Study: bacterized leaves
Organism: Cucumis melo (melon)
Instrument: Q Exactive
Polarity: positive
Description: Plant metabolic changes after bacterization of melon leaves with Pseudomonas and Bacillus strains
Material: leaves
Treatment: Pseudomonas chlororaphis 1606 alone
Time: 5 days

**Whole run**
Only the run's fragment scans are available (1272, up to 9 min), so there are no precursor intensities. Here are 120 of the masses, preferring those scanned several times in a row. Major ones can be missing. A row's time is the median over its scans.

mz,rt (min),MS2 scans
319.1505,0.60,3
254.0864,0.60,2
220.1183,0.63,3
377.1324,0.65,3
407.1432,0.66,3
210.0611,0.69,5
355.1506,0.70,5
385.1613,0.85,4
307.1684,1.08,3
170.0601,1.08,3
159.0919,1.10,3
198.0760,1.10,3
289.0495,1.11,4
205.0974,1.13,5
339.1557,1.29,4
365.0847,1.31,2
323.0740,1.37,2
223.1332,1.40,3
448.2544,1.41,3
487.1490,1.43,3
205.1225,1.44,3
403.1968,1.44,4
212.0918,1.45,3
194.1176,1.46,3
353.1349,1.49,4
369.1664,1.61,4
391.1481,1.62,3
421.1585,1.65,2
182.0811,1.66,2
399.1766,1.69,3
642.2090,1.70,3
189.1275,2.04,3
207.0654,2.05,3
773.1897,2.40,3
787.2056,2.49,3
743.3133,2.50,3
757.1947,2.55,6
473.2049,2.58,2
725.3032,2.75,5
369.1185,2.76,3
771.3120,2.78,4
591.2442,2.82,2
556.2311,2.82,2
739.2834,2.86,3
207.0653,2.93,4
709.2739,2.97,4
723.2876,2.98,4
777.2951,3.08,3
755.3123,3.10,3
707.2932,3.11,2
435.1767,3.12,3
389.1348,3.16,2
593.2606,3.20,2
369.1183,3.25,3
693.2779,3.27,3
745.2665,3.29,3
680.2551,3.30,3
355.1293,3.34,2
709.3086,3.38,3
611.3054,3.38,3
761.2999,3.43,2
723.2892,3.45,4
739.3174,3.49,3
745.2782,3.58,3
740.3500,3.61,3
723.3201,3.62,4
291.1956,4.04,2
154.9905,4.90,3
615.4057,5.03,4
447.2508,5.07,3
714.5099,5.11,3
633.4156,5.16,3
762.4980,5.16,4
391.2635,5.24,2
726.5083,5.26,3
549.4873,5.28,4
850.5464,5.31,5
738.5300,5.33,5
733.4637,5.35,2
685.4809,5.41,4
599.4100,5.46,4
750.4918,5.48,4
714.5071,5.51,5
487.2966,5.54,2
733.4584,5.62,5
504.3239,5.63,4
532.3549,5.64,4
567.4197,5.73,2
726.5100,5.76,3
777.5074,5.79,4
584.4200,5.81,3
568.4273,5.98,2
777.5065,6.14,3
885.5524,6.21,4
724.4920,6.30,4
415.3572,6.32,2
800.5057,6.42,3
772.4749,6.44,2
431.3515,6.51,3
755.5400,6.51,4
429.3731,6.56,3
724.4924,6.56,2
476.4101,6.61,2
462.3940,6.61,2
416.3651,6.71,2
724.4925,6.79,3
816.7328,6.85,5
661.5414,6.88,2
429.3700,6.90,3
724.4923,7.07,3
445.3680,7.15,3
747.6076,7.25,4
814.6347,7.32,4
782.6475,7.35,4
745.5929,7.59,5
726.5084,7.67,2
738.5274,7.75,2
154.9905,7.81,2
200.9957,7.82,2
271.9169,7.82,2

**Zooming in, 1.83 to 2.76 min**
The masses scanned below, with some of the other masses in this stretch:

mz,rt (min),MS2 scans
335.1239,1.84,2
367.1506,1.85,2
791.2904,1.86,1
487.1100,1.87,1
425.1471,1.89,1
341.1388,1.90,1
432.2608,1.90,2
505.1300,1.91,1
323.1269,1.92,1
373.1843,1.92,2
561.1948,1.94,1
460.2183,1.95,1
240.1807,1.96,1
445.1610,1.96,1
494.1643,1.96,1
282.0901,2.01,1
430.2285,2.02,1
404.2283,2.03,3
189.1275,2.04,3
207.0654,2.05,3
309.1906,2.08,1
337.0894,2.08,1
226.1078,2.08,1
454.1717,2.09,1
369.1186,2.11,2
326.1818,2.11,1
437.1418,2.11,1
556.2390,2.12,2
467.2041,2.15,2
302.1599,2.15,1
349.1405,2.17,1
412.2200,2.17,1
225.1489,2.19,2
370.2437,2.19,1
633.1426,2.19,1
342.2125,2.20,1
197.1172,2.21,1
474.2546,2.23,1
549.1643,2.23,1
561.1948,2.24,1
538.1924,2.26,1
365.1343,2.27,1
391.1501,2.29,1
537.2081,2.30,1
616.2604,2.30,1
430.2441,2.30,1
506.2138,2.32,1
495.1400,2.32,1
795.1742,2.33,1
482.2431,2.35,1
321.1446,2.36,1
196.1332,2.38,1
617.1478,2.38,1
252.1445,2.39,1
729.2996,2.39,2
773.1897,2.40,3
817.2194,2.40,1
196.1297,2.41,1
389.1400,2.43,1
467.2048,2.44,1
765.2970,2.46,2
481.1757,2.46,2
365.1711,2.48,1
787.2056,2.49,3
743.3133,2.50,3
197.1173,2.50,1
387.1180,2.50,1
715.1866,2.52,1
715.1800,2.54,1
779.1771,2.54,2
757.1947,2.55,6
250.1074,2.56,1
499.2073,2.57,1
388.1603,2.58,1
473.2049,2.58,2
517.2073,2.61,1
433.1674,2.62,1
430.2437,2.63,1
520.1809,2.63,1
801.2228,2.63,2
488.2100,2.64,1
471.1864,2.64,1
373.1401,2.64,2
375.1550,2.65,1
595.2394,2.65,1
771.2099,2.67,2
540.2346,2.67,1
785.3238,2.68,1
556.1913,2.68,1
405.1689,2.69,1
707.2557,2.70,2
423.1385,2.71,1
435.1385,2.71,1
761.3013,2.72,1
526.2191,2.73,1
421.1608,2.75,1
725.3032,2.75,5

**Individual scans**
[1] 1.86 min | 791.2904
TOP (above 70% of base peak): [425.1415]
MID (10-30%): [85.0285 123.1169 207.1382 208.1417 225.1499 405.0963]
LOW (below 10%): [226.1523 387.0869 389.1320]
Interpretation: Fragments with one fitting formula: 123.1169 C9H15+, 85.0285 C4H5O2+. Formula: undetermined. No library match.

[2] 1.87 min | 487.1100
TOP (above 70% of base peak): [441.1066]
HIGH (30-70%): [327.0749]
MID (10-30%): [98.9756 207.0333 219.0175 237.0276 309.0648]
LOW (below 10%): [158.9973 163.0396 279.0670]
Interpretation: Likely metal adduct ion.

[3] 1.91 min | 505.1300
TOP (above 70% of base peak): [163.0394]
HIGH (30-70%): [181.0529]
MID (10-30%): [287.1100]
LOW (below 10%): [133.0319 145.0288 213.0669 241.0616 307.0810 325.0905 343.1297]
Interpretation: Formula candidates: C26H26NaO7S+, score 0.63. If right, neutral C26H26O7S, [M+Na]+. Assuming C26H26NaO7S+: fragment formulas: 343.1297 C21H20NaO3+, 181.0529 C6H13O4S+, 163.0394 C9H7O3+, 133.0319 C5H9O2S+. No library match.

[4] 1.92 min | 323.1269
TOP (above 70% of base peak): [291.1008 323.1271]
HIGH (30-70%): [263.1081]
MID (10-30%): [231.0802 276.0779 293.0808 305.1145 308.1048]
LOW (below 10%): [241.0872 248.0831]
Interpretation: The ion is C20H19O4+.
Peaks:
- 231.0802: C17H11O+ (C3H8O3 lost)
- 276.0779: C18H12O3+•
- 291.1008: C19H15O3+ (CH4O lost)
- 293.0808: C18H13O4+ (C2H6 lost)
- 308.1048: C19H16O4+•
- 323.1271: C20H19O4+ (precursor)

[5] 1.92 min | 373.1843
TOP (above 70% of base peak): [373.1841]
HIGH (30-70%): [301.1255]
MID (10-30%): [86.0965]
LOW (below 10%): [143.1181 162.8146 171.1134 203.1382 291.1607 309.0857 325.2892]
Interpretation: Fragments with one fitting formula: 143.1181 C7H15N2O+, 86.0965 C5H12N+. Possible markers: 86.0965 (leucine or isoleucine immonium). Formula: undetermined. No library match.

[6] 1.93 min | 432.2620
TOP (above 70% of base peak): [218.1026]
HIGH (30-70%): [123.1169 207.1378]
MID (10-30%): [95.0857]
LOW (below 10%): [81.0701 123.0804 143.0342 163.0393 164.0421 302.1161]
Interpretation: Fragments with one fitting formula: 123.1169 C9H15+, 123.0804 C8H11O+, 95.0857 C7H11+, 81.0701 C6H9+. Formula: undetermined. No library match.

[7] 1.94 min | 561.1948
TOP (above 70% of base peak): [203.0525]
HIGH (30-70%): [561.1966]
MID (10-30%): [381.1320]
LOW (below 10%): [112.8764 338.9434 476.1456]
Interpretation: [M+Na]+ of C26H34O12; a weak lead is Tanegoside (Not validated), COc1cc(C2OCC(C(OC3OC(CO)C(O)C(O)C3O)c3ccc(O)c(OC)c3)C2CO)ccc1O or something close to it.
Peaks:
- 203.0525: C6H12NaO6+
- 381.1320: C20H22NaO6+
- 561.1966: C26H34NaO12+ (precursor)

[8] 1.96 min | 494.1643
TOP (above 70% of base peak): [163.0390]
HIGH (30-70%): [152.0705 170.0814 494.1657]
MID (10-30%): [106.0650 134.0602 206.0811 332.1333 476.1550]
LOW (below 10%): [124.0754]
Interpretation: C23H28NO11+; most likely C23H27NO11 as [M+H]+. No structure assigned.
Ranked candidates for C23H27NO11 [M+H]+:
- Cc1ncc(COC2OC(COC(=O)C=Cc3ccc(O)c(O)c3)C(O)C(O)C2O)c(CO)c1O (in silico), p=13%
- other, p=87%
Peaks:
- 106.0650: C7H8N+
- 124.0754: C7H10NO+
- 134.0602: C8H8NO+
- 152.0705: C8H10NO2+
- 163.0390: C9H7O3+
- 170.0814: C8H12NO3+
- 206.0811: C11H12NO3+
- 332.1333: C14H22NO8+
- 476.1550: C23H26NO10+ (H2O lost)
- 494.1657: C23H28NO11+ (precursor)

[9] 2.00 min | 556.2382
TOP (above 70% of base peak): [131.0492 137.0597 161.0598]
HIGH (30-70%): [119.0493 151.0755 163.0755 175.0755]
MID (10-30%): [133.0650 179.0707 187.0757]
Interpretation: [M+NH4]+ of C26H34O12; a weak lead is COc1cc(C(OC2OC(CO)C(O)C(O)C2O)C(CO)Oc2ccc(C=CCO)cc2OC)ccc1O or something close to it.
Peaks:
- 119.0493: C8H7O+
- 131.0492: C9H7O+
- 133.0650: C9H9O+
- 137.0597: C8H9O2+
- 151.0755: C9H11O2+
- 161.0598: C10H9O2+
- 163.0755: C10H11O2+
- 175.0755: C11H11O2+
- 179.0707: C10H11O3+
- 187.0757: C12H11O2+

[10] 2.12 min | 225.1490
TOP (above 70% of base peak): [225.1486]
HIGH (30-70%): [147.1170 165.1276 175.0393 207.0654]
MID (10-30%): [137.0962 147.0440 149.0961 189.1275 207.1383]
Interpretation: C13H21O3+; most likely C13H20O3 as [M+H]+. No structure assigned.
Peaks:
- 137.0962: C9H13O+ (C4H8O2 lost)
- 147.1170: C11H15+ (C2H6O3 lost)
- 149.0961: C10H13O+ (C3H8O2 lost)
- 165.1276: C11H17O+ (C2H4O2 lost)
- 189.1275: C13H17O+ (2 H2O lost)
- 207.1383: C13H19O2+ (H2O lost)
- 225.1486: C13H21O3+ (precursor)

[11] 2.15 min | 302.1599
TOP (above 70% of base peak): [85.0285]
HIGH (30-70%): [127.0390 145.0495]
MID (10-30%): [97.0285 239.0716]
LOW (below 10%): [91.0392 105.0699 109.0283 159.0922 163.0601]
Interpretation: Phenylethyl 2-Glucoside, OCC1OC(OCCc2ccccc2)C(O)C(O)C1O or a close isomer (C14H20O6, [M+NH4]+). Likely class: Organooxygen compounds.
Peaks:
- 85.0285: C4H5O2+
- 91.0392: C3H7O3+
- 97.0285: C5H5O2+
- 105.0699: C8H9+
- 109.0283: C6H5O2+
- 127.0390: C6H7O3+
- 145.0495: C6H9O4+
- 163.0601: C6H11O5+

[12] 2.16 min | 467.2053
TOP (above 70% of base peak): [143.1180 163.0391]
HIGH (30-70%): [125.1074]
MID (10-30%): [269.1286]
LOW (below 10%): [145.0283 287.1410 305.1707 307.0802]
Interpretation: Tentative composition C22H31N2O9+.
Peaks:
- 125.1074: C7H13N2+
- 143.1180: C7H15N2O+
- 163.0391: C9H7O3+
- 269.1286: C16H17N2O2+
- 307.0802: C15H15O7+

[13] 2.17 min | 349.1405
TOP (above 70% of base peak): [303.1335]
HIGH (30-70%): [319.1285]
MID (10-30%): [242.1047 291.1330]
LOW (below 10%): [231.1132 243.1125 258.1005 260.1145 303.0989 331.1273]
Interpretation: C17H21N2O6+; most likely C17H20N2O6 as [M+H]+. No structure assigned.
Peaks:
- 231.1132: C13H15N2O2+
- 242.1047: C14H14N2O2+•
- 291.1330: C15H19N2O4+ (C2H2O2 lost)
- 303.1335: C16H19N2O4+ (CH2O2 lost)
- 319.1285: C16H19N2O5+ (CH2O lost)

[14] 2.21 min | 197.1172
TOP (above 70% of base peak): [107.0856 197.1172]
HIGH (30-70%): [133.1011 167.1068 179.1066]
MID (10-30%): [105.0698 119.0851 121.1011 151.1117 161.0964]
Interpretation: The ion is C11H17O3+.
Peaks:
- 105.0698: C8H9+ (C3H8O3 lost)
- 107.0856: C8H11+ (C3H6O3 lost)
- 119.0851: C9H11+ (C2H6O3 lost)
- 121.1011: C9H13+ (C2H4O3 lost)
- 133.1011: C10H13+ (CH2O2 + H2O lost)
- 151.1117: C10H15O+ (CH2O2 lost)
- 161.0964: C11H13O+ (2 H2O lost)
- 167.1068: C10H15O2+ (CH2O lost)
- 179.1066: C11H15O2+ (H2O lost)
- 197.1172: C11H17O3+ (precursor)

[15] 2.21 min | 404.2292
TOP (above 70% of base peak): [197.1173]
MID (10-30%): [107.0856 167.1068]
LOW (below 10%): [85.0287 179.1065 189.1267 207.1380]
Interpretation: C19H34NO8+; most likely C19H30O8 as [M+NH4]+. No structure assigned. This scan alone may not settle the call.
Peaks:
- 107.0856: C8H11+
- 167.1068: C10H15O2+
- 179.1065: C11H15O2+
- 189.1267: C13H17O+
- 197.1173: C11H17O3+

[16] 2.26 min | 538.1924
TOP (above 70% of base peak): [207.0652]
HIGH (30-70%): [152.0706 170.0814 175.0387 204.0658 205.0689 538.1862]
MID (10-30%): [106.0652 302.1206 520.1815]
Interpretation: C25H32NO12+; most likely C25H31NO12 as [M+H]+. No structure assigned.
Ranked candidates for C25H31NO12 [M+H]+:
- COc1cc(C=CC(=O)OCC2OC(OCc3cnc(C)c(O)c3CO)C(O)C(O)C2O)cc(OC)c1O (in silico), p=19%
- other, p=81%
Peaks:
- 106.0652: C7H8N+
- 152.0706: C8H10NO2+
- 170.0814: C8H12NO3+
- 175.0387: C10H7O3+
- 204.0658: C11H10NO3+
- 207.0652: C11H11O4+
- 520.1815: C25H30NO11+ (H2O lost)
- 538.1862: C25H32NO12+ (precursor)

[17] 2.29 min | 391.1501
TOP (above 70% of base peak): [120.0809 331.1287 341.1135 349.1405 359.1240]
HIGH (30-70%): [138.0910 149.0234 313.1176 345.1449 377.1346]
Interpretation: C19H23N2O7+; most likely C19H22N2O7 as [M+H]+. No structure assigned.
Peaks:
- 120.0809: C8H10N+
- 138.0910: C8H12NO+
- 149.0234: C8H5O3+
- 313.1176: C17H17N2O4+ (C2H6O3 lost)
- 331.1287: C17H19N2O5+ (C2H4O2 lost)
- 341.1135: C18H17N2O5+
- 345.1449: C18H21N2O5+ (CH2O2 lost)
- 349.1405: C17H21N2O6+ (C2H2O lost)
- 359.1240: C18H19N2O6+ (CH4O lost)
- 377.1346: C18H21N2O7+ (CH2 lost)

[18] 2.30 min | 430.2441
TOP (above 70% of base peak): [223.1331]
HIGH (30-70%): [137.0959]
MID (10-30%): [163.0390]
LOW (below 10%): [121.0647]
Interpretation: Tentative composition C21H36NO8+.
Peaks:
- 121.0647: C8H9O+
- 137.0959: C9H13O+
- 163.0390: C9H7O3+
- 223.1331: C13H19O3+

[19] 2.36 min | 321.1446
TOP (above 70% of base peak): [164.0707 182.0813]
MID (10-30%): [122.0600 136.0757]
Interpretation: The ion is C16H21N2O5+.
Peaks:
- 122.0600: C7H8NO+
- 136.0757: C8H10NO+
- 164.0707: C9H10NO2+
- 182.0813: C9H12NO3+

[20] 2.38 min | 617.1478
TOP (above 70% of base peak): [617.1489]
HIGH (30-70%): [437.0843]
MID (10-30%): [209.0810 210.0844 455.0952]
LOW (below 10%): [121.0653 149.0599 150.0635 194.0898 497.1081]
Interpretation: The ion is C27H30NaO15+. This scan alone may not settle the call.
Ranked candidates for C27H30O15 [M+Na]+:
- Meloside A, O=c1cc(-c2ccc(O)cc2)oc2cc(O)c(C3OC(CO)C(O)C(O)C3OC3OC(CO)C(O)C(O)C3O)c(O)c12, p=9%
- Saponarin, O=c1cc(-c2ccc(O)cc2)oc2cc(OC3OC(CO)C(O)C(O)C3O)c(C3OC(CO)C(O)C(O)C3O)c(O)c12, p=3%
- other, p=88%
Peaks:
- 121.0653: C8H9O+
- 149.0599: C9H9O2+
- 209.0810: C11H13O4+
- 437.0843: C21H18NaO9+
- 455.0952: C21H20NaO10+
- 497.1081: C25H21O11+
- 617.1489: C27H30NaO15+ (precursor)

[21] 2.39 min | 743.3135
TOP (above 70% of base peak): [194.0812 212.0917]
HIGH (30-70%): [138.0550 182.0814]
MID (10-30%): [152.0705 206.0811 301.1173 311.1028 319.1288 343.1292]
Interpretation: Fragments with one fitting formula: 152.0705 C8H10NO2+, 138.0550 C7H8NO2+. Formula: undetermined. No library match.

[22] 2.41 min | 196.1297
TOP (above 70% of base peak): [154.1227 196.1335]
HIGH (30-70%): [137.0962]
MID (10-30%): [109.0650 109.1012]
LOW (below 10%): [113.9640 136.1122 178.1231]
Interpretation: Formula: undetermined. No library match.

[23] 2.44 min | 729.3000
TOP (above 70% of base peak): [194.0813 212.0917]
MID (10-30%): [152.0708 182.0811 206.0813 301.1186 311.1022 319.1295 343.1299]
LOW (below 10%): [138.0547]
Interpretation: Fragments with one fitting formula: 152.0708 C8H10NO2+. Formula candidates: C38H46N2NaO11+, score 0.10. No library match.

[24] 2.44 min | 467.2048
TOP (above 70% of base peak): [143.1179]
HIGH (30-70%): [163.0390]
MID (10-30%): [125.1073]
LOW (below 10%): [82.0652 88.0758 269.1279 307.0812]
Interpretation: Tentative composition C22H31N2O9+.
Peaks:
- 88.0758: C4H10NO+
- 125.1073: C7H13N2+
- 143.1179: C7H15N2O+
- 163.0390: C9H7O3+
- 269.1279: C16H17N2O2+

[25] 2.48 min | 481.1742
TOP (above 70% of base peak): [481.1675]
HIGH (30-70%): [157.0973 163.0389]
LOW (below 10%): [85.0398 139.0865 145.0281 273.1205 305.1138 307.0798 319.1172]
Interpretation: Fragments with one fitting formula: 157.0973 C7H13N2O2+, 139.0865 C7H11N2O+, 85.0398 C3H5N2O+. Formula candidates: C27H24F3N2O3+, score 0.19. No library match.

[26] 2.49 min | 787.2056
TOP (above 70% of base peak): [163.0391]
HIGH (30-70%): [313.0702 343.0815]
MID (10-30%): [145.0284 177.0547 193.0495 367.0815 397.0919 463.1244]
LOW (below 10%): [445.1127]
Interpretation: C37H39O19+; most likely C37H38O19 as [M+H]+. No structure assigned. Likely class: Flavonoids.
Ranked candidates for C37H38O19 [M+H]+:
- COc1cc(-c2cc(=O)c3c(O)c(C4OC(CO)C(O)C(O)C4OC4OC(COC(=O)C=Cc5ccc(O)c(O)c5)C(O)C(O)C4O)c(O)cc3o2)ccc1O (in silico), p=9%
- COc1cc2oc(-c3ccc(O)c(O)c3)cc(=O)c2c(O)c1C1OC(CO)C(O)C(O)C1OC1OC(COC(=O)C=Cc2ccc(O)c(O)c2)C(O)C(O)C1O (in silico), p=6%
- other, p=85%
Peaks:
- 145.0284: C9H5O2+
- 163.0391: C9H7O3+
- 177.0547: C10H9O3+
- 193.0495: C10H9O4+
- 313.0702: C17H13O6+
- 343.0815: C18H15O7+
- 367.0815: C20H15O7+
- 397.0919: C21H17O8+
- 445.1127: C22H21O10+
- 463.1244: C22H23O11+

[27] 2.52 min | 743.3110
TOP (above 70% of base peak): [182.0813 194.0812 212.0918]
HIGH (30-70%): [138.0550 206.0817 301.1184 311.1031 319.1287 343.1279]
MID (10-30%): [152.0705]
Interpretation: Fragments with one fitting formula: 152.0705 C8H10NO2+, 138.0550 C7H8NO2+. Formula: undetermined. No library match.

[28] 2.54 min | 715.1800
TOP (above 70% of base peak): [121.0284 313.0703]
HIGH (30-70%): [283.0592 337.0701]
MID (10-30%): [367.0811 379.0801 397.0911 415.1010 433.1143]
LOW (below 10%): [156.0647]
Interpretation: Formula: undetermined. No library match.

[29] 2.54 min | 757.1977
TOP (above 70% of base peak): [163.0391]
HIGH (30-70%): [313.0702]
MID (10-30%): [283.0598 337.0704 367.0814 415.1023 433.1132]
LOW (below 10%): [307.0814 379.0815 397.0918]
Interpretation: [M+H]+ of C36H36O18; a weak lead is O=C(C=Cc1ccc(O)c(O)c1)OCC1OC(OC2C(c3c(O)cc4oc(-c5ccc(O)cc5)cc(=O)c4c3O)OC(CO)C(O)C2O)C(O)C(O)C1O or something close to it. Likely class: Flavonoids.
Ranked candidates for C36H36O18 [M+H]+:
- O=C(C=Cc1ccc(O)c(O)c1)OCC1OC(OC2C(c3c(O)cc4oc(-c5ccc(O)cc5)cc(=O)c4c3O)OC(CO)C(O)C2O)C(O)C(O)C1O, p=23%
- Isovitexin 7-O-(6'''-caffeoyl)-glucopyranoside, O=C(C=Cc1ccc(O)c(O)c1)OCC1OC(Oc2cc3oc(-c4ccc(O)cc4)cc(=O)c3c(O)c2C2OC(CO)C(O)C(O)C2O)C(O)C(O)C1O, p=8%
- other, p=69%
Peaks:
- 163.0391: C9H7O3+
- 283.0598: C16H11O5+
- 307.0814: C15H15O7+
- 313.0702: C17H13O6+
- 337.0704: C19H13O6+
- 367.0814: C20H15O7+
- 379.0815: C21H15O7+
- 397.0918: C21H17O8+
- 415.1023: C21H19O9+
- 433.1132: C21H21O10+

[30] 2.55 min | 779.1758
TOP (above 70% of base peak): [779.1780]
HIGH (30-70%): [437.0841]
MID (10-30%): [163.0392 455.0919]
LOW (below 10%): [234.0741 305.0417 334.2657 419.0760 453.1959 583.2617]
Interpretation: Elutes with scan 29, and together they fit one molecule, C36H36O18, as [M+H]+ there and [M+Na]+ here. Without that clue: [M+Na]+ of C36H36O18; a weak lead is Isovitexin 7-O-(6'''-caffeoyl)-glucopyranoside, O=C(C=Cc1ccc(O)c(O)c1)OCC1OC(Oc2cc3oc(-c4ccc(O)cc4)cc(=O)c3c(O)c2C2OC(CO)C(O)C(O)C2O)C(O)C(O)C1O or something close to it. Likely class: Flavonoids. This scan alone may not settle the call.
Ranked candidates for C36H36O18 [M+Na]+:
- Isovitexin 7-O-(6'''-caffeoyl)-glucopyranoside, O=C(C=Cc1ccc(O)c(O)c1)OCC1OC(Oc2cc3oc(-c4ccc(O)cc4)cc(=O)c3c(O)c2C2OC(CO)C(O)C(O)C2O)C(O)C(O)C1O, p=12%
- O=C(C=Cc1ccc(O)c(O)c1)OCC1OC(OC2C(c3c(O)cc4oc(-c5ccc(O)cc5)cc(=O)c4c3O)OC(CO)C(O)C2O)C(O)C(O)C1O, p=6%
- other, p=82%
Peaks:
- 163.0392: C9H7O3+
- 305.0417: C16H10NaO5+
- 419.0760: C23H15O8+
- 437.0841: C21H18NaO9+
- 779.1780: C36H36NaO18+ (precursor)

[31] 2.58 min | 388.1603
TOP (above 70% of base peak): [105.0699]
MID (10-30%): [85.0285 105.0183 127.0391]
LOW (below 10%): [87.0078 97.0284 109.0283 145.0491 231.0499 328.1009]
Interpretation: C17H26NO9+; most likely C17H22O9 as [M+NH4]+. No structure assigned.
Ranked candidates for C17H22O9 [M+NH4]+:
- CC(OC1OC(COC(=O)CC(=O)O)C(O)C(O)C1O)c1ccccc1 (in silico), p=19%
- O=C(O)CC(=O)OCC1OC(OCCc2ccccc2)C(O)C(O)C1O (in silico), p=3%
- other, p=78%
Peaks:
- 85.0285: C4H5O2+
- 97.0284: C5H5O2+
- 105.0183: C3H5O4+
- 105.0699: C8H9+
- 127.0391: C6H7O3+
- 145.0491: C6H9O4+
- 231.0499: C9H11O7+

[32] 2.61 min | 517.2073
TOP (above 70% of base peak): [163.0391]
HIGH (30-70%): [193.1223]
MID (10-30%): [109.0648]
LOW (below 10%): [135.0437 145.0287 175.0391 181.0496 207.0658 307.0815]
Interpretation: The ion is C27H33O10+.
Peaks:
- 109.0648: C7H9O+
- 145.0287: C9H5O2+
- 163.0391: C9H7O3+
- 175.0391: C10H7O3+
- 193.1223: C12H17O2+
- 207.0658: C11H11O4+
- 307.0815: C15H15O7+

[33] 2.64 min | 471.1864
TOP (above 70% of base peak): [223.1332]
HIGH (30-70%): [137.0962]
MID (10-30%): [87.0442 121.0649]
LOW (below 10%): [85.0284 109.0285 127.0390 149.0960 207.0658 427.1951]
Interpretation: Tentative composition C22H31O11+.
Peaks:
- 85.0284: C4H5O2+
- 87.0442: C4H7O2+
- 109.0285: C6H5O2+
- 121.0649: C8H9O+
- 127.0390: C6H7O3+
- 137.0962: C9H13O+
- 149.0960: C10H13O+
- 207.0658: C11H11O4+
- 223.1332: C13H19O3+
- 427.1951: C21H31O9+ (CO2 lost)

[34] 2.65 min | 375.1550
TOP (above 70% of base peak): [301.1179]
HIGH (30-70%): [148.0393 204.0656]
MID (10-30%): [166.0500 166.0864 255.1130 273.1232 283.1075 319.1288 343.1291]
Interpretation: C19H23N2O6+; most likely C19H22N2O6 as [M+H]+. No structure assigned.
Peaks:
- 148.0393: C8H6NO2+
- 166.0500: C8H8NO3+
- 166.0864: C9H12NO2+
- 204.0656: C11H10NO3+
- 255.1130: C15H15N2O2+
- 273.1232: C15H17N2O3+
- 283.1075: C16H15N2O3+ (C3H8O3 lost)
- 301.1179: C16H17N2O4+ (C3H6O2 lost)
- 319.1288: C16H19N2O5+ (C3H4O lost)
- 343.1291: C18H19N2O5+ (CH4O lost)

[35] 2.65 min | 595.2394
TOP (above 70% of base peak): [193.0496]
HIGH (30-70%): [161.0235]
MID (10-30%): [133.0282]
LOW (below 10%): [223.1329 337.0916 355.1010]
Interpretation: Tentative composition C29H39O13+.
Peaks:
- 133.0282: C8H5O2+
- 161.0235: C9H5O3+
- 193.0496: C10H9O4+
- 337.0916: C16H17O8+

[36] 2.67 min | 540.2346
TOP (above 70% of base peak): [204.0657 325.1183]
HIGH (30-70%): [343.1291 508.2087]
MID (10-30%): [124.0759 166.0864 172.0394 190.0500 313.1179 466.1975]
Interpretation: Tentative composition C28H34N3O8+.
Peaks:
- 124.0759: C7H10NO+
- 166.0864: C9H12NO2+
- 172.0394: C10H6NO2+
- 190.0500: C10H8NO3+
- 204.0657: C11H10NO3+
- 313.1179: C17H17N2O4+
- 325.1183: C18H17N2O4+
- 343.1291: C18H19N2O5+
- 466.1975: C25H28N3O6+ (C3H6O2 lost)
- 508.2087: C27H30N3O7+ (CH4O lost)

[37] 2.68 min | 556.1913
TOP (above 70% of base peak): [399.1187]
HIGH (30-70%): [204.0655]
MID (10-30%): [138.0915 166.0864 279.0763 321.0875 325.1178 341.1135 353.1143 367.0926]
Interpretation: Fragments with one fitting formula: 138.0915 C8H12NO+. Formula: undetermined. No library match.

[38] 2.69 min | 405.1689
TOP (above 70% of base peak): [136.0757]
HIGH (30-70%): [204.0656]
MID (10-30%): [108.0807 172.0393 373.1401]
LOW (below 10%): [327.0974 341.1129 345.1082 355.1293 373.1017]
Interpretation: Fragments with one fitting formula: 136.0757 C8H10NO+, 108.0807 C7H10N+. Possible markers: 136.0757 (tyrosine immonium). Formula: undetermined. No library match.

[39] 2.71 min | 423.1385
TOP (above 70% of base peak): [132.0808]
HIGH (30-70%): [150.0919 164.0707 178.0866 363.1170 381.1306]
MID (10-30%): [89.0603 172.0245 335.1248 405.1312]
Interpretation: Mass differences fit C2H4O2 to 363.1170. Fragments with one fitting formula: 172.0245 C6H6NO5+, 150.0919 C9H12NO+, 132.0808 C9H10N+, 89.0603 C4H9O2+. Formula: undetermined. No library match.

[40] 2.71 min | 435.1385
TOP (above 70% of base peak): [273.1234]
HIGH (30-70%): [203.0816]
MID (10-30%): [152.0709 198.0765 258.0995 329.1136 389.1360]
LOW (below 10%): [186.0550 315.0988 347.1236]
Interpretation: Fragments with one fitting formula: 152.0709 C8H10NO2+. Formula candidates: C20H23N2O9+, score 0.24. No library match.

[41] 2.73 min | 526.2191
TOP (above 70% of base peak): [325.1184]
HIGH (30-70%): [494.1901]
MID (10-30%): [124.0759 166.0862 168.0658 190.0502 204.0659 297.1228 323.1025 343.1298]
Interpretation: C27H32N3O8+; most likely C27H31N3O8 as [M+H]+. No structure assigned.
Peaks:
- 124.0759: C7H10NO+
- 166.0862: C9H12NO2+
- 168.0658: C8H10NO3+
- 190.0502: C10H8NO3+
- 204.0659: C11H10NO3+
- 297.1228: C17H17N2O3+
- 323.1025: C18H15N2O4+
- 325.1184: C18H17N2O4+
- 343.1298: C18H19N2O5+

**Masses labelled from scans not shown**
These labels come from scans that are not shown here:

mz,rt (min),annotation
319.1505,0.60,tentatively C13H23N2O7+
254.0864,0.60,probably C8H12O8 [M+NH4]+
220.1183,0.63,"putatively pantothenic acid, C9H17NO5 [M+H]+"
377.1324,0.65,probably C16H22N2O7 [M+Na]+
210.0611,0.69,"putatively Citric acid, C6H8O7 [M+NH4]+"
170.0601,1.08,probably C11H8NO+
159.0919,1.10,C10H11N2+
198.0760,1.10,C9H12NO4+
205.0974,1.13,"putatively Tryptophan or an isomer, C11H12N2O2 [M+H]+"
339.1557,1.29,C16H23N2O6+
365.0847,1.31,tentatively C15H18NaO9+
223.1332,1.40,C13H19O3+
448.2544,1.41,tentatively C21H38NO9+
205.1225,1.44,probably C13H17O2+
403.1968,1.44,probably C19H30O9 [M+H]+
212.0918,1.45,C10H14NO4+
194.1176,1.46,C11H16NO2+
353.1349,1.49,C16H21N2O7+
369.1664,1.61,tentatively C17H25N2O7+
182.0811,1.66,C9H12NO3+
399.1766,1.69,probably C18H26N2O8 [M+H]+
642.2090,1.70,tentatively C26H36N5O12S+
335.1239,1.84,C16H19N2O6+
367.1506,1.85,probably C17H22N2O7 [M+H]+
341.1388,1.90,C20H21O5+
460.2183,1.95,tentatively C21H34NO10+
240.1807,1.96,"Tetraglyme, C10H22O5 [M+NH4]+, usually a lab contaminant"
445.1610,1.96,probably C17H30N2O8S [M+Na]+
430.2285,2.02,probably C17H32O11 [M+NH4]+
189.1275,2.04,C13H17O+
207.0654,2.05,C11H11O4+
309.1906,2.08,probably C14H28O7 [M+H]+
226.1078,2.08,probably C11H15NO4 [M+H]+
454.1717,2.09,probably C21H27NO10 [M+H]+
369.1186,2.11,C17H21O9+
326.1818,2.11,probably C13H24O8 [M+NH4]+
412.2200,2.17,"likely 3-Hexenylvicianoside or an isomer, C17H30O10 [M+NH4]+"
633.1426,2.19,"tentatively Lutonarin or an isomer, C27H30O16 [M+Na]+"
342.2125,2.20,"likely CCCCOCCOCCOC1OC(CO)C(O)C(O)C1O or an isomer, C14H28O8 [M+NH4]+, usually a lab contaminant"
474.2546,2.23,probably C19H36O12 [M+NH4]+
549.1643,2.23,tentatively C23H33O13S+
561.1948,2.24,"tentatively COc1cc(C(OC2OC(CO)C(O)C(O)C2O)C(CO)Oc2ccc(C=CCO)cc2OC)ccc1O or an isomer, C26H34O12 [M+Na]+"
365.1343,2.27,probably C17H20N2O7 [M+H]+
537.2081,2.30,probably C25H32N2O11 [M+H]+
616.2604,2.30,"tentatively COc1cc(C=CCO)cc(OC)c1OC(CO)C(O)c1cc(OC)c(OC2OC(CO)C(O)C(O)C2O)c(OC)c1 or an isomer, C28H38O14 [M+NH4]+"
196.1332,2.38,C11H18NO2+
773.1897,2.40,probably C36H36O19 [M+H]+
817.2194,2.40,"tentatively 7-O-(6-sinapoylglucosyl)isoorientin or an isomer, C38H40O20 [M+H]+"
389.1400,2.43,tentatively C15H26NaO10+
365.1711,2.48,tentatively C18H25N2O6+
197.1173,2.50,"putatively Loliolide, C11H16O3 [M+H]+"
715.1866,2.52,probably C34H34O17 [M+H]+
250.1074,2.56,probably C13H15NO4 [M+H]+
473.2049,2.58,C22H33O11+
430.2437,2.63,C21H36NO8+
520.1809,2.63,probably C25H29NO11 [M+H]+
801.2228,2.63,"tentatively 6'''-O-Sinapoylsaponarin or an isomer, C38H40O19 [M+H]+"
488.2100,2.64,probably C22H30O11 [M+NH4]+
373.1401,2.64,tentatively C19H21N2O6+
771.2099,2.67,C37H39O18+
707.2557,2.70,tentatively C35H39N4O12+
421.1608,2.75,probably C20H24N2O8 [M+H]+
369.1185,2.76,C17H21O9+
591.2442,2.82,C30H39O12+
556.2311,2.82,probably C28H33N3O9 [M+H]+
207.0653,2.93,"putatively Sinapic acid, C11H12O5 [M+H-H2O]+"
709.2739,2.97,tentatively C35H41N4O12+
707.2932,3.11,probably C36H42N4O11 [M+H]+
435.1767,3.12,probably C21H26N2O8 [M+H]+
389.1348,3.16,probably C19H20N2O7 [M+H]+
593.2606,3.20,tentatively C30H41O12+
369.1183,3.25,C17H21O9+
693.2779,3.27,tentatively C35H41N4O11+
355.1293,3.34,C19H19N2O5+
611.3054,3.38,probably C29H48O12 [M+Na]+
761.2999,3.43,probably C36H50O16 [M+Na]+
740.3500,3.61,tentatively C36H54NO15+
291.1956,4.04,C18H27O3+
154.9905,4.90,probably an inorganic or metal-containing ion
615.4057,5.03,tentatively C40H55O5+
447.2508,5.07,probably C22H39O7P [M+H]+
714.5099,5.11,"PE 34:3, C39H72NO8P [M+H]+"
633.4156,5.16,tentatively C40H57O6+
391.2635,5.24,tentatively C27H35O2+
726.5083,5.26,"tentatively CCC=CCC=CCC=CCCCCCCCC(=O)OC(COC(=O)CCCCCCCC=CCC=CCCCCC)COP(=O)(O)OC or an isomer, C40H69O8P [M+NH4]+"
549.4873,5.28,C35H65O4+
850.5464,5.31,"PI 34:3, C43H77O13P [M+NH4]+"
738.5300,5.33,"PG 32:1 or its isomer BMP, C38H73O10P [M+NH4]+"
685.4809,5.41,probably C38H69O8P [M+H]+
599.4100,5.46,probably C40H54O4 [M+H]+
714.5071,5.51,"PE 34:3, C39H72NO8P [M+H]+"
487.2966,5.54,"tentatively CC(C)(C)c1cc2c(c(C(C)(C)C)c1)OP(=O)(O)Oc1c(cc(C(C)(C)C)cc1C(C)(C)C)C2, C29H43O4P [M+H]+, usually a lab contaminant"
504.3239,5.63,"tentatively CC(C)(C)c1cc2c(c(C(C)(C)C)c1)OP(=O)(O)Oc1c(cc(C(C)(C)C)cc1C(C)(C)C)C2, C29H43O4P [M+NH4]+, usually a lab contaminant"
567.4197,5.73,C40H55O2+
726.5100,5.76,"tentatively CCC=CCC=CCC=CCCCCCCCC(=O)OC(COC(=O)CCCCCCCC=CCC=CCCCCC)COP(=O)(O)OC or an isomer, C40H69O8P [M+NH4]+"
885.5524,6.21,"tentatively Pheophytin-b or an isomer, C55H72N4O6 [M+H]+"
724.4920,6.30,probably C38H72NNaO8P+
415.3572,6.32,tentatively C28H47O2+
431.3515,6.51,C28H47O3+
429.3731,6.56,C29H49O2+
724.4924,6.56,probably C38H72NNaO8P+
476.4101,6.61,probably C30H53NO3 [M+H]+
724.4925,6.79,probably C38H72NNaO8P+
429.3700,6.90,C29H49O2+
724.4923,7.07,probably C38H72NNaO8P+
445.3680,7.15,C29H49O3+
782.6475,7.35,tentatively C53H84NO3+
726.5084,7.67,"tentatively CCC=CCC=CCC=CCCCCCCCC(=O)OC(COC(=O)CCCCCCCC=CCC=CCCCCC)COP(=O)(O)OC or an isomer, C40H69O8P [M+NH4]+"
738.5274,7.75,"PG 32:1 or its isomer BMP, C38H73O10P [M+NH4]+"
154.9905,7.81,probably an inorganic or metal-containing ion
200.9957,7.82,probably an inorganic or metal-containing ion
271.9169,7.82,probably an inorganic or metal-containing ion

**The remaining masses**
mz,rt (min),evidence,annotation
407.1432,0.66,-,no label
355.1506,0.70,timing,probably [M+H]+ of the molecule that gives 377.1324 (C16H22N2O7)
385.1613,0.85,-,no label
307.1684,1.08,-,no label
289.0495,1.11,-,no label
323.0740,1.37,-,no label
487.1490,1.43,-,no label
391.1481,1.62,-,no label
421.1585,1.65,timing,probably [M+Na]+ of the molecule that gives 399.1766 (C18H26N2O8)
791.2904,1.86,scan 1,no label
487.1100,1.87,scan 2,probably a metal adduct ion
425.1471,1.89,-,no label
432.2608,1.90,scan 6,no label
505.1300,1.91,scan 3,no label
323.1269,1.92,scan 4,C20H19O4+
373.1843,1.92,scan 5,no label
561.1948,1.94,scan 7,"tentatively Tanegoside (Not validated) or an isomer, C26H34O12 [M+Na]+"
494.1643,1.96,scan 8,probably C23H27NO11 [M+H]+
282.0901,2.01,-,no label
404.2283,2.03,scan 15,probably C19H30O8 [M+NH4]+
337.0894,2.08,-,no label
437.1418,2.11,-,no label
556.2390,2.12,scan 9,"tentatively COc1cc(C(OC2OC(CO)C(O)C(O)C2O)C(CO)Oc2ccc(C=CCO)cc2OC)ccc1O or an isomer, C26H34O12 [M+NH4]+"
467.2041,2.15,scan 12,tentatively C22H31N2O9+
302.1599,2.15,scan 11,"Phenylethyl 2-Glucoside or an isomer, C14H20O6 [M+NH4]+"
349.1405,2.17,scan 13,probably C17H20N2O6 [M+H]+
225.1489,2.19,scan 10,probably C13H20O3 [M+H]+
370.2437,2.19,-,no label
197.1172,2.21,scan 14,C11H17O3+
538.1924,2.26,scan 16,probably C25H31NO12 [M+H]+
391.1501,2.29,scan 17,probably C19H22N2O7 [M+H]+
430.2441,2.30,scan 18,tentatively C21H36NO8+
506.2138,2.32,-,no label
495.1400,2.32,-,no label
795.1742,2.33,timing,probably [M+Na]+ of the molecule that gives 773.1897 (C36H36O19)
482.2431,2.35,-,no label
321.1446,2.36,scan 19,C16H21N2O5+
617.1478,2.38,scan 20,probably C27H30NaO15+
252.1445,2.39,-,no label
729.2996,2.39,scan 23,no label
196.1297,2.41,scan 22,no label
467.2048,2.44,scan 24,tentatively C22H31N2O9+
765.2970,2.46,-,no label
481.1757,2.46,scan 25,no label
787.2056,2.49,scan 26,probably C37H38O19 [M+H]+
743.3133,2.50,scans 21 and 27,no label
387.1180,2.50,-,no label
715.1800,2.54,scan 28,no label
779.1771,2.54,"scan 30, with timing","tentatively Isovitexin 7-O-(6'''-caffeoyl)-glucopyranoside or an isomer, C36H36O18 [M+Na]+, though it may just be [M+Na]+ of the molecule that gives 757.1947 (C36H36O18)"
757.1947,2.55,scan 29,"tentatively O=C(C=Cc1ccc(O)c(O)c1)OCC1OC(OC2C(c3c(O)cc4oc(-c5ccc(O)cc5)cc(=O)c4c3O)OC(CO)C(O)C2O)C(O)C(O)C1O or an isomer, C36H36O18 [M+H]+"
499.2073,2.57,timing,probably [2M+H]+ of the molecule that gives 250.1074 (C13H15NO4)
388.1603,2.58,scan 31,probably C17H22O9 [M+NH4]+
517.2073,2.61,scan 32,C27H33O10+
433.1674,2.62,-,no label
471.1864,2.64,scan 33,tentatively C22H31O11+
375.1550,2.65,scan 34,probably C19H22N2O6 [M+H]+
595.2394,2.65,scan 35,tentatively C29H39O13+
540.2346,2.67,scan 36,tentatively C28H34N3O8+
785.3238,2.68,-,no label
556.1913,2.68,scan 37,no label
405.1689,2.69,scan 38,no label
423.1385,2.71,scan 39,no label
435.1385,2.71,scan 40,no label
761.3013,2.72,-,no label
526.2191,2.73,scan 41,probably C27H31N3O8 [M+H]+
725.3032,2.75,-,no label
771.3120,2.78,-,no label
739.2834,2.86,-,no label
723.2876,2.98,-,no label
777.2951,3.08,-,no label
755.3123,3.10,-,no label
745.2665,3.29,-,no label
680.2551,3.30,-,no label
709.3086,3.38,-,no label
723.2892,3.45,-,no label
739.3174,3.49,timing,probably [M+H]+ of the molecule that gives 761.2999 (C36H50O16)
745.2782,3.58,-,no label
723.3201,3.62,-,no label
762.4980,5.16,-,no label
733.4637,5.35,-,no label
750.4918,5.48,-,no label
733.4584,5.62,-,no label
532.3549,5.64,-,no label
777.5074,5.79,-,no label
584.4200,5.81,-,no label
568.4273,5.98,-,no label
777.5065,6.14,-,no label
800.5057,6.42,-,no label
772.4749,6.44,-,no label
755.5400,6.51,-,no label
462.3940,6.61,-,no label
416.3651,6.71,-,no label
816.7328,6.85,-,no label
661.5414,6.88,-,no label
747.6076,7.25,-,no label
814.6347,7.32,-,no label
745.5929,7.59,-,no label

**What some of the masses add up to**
- At 0.65 min, 2 masses probably come from one molecule, C16H22N2O7: 377.1324 [M+Na]+ and 355.1506 [M+H]+.
- At 1.69 min, 2 masses probably come from one molecule, C18H26N2O8: 399.1766 [M+H]+ and 421.1585 [M+Na]+.
- At 2.40 min, 2 masses probably come from one molecule, C36H36O19: 773.1897 [M+H]+ and 795.1742 [M+Na]+.
- At 2.56 min, 2 masses probably come from one molecule, C13H15NO4: 250.1074 [M+H]+ and 499.2073 [2M+H]+.
- At 3.43 min, 2 masses probably come from one molecule, C36H50O16: 761.2999 [M+Na]+ and 739.3174 [M+H]+.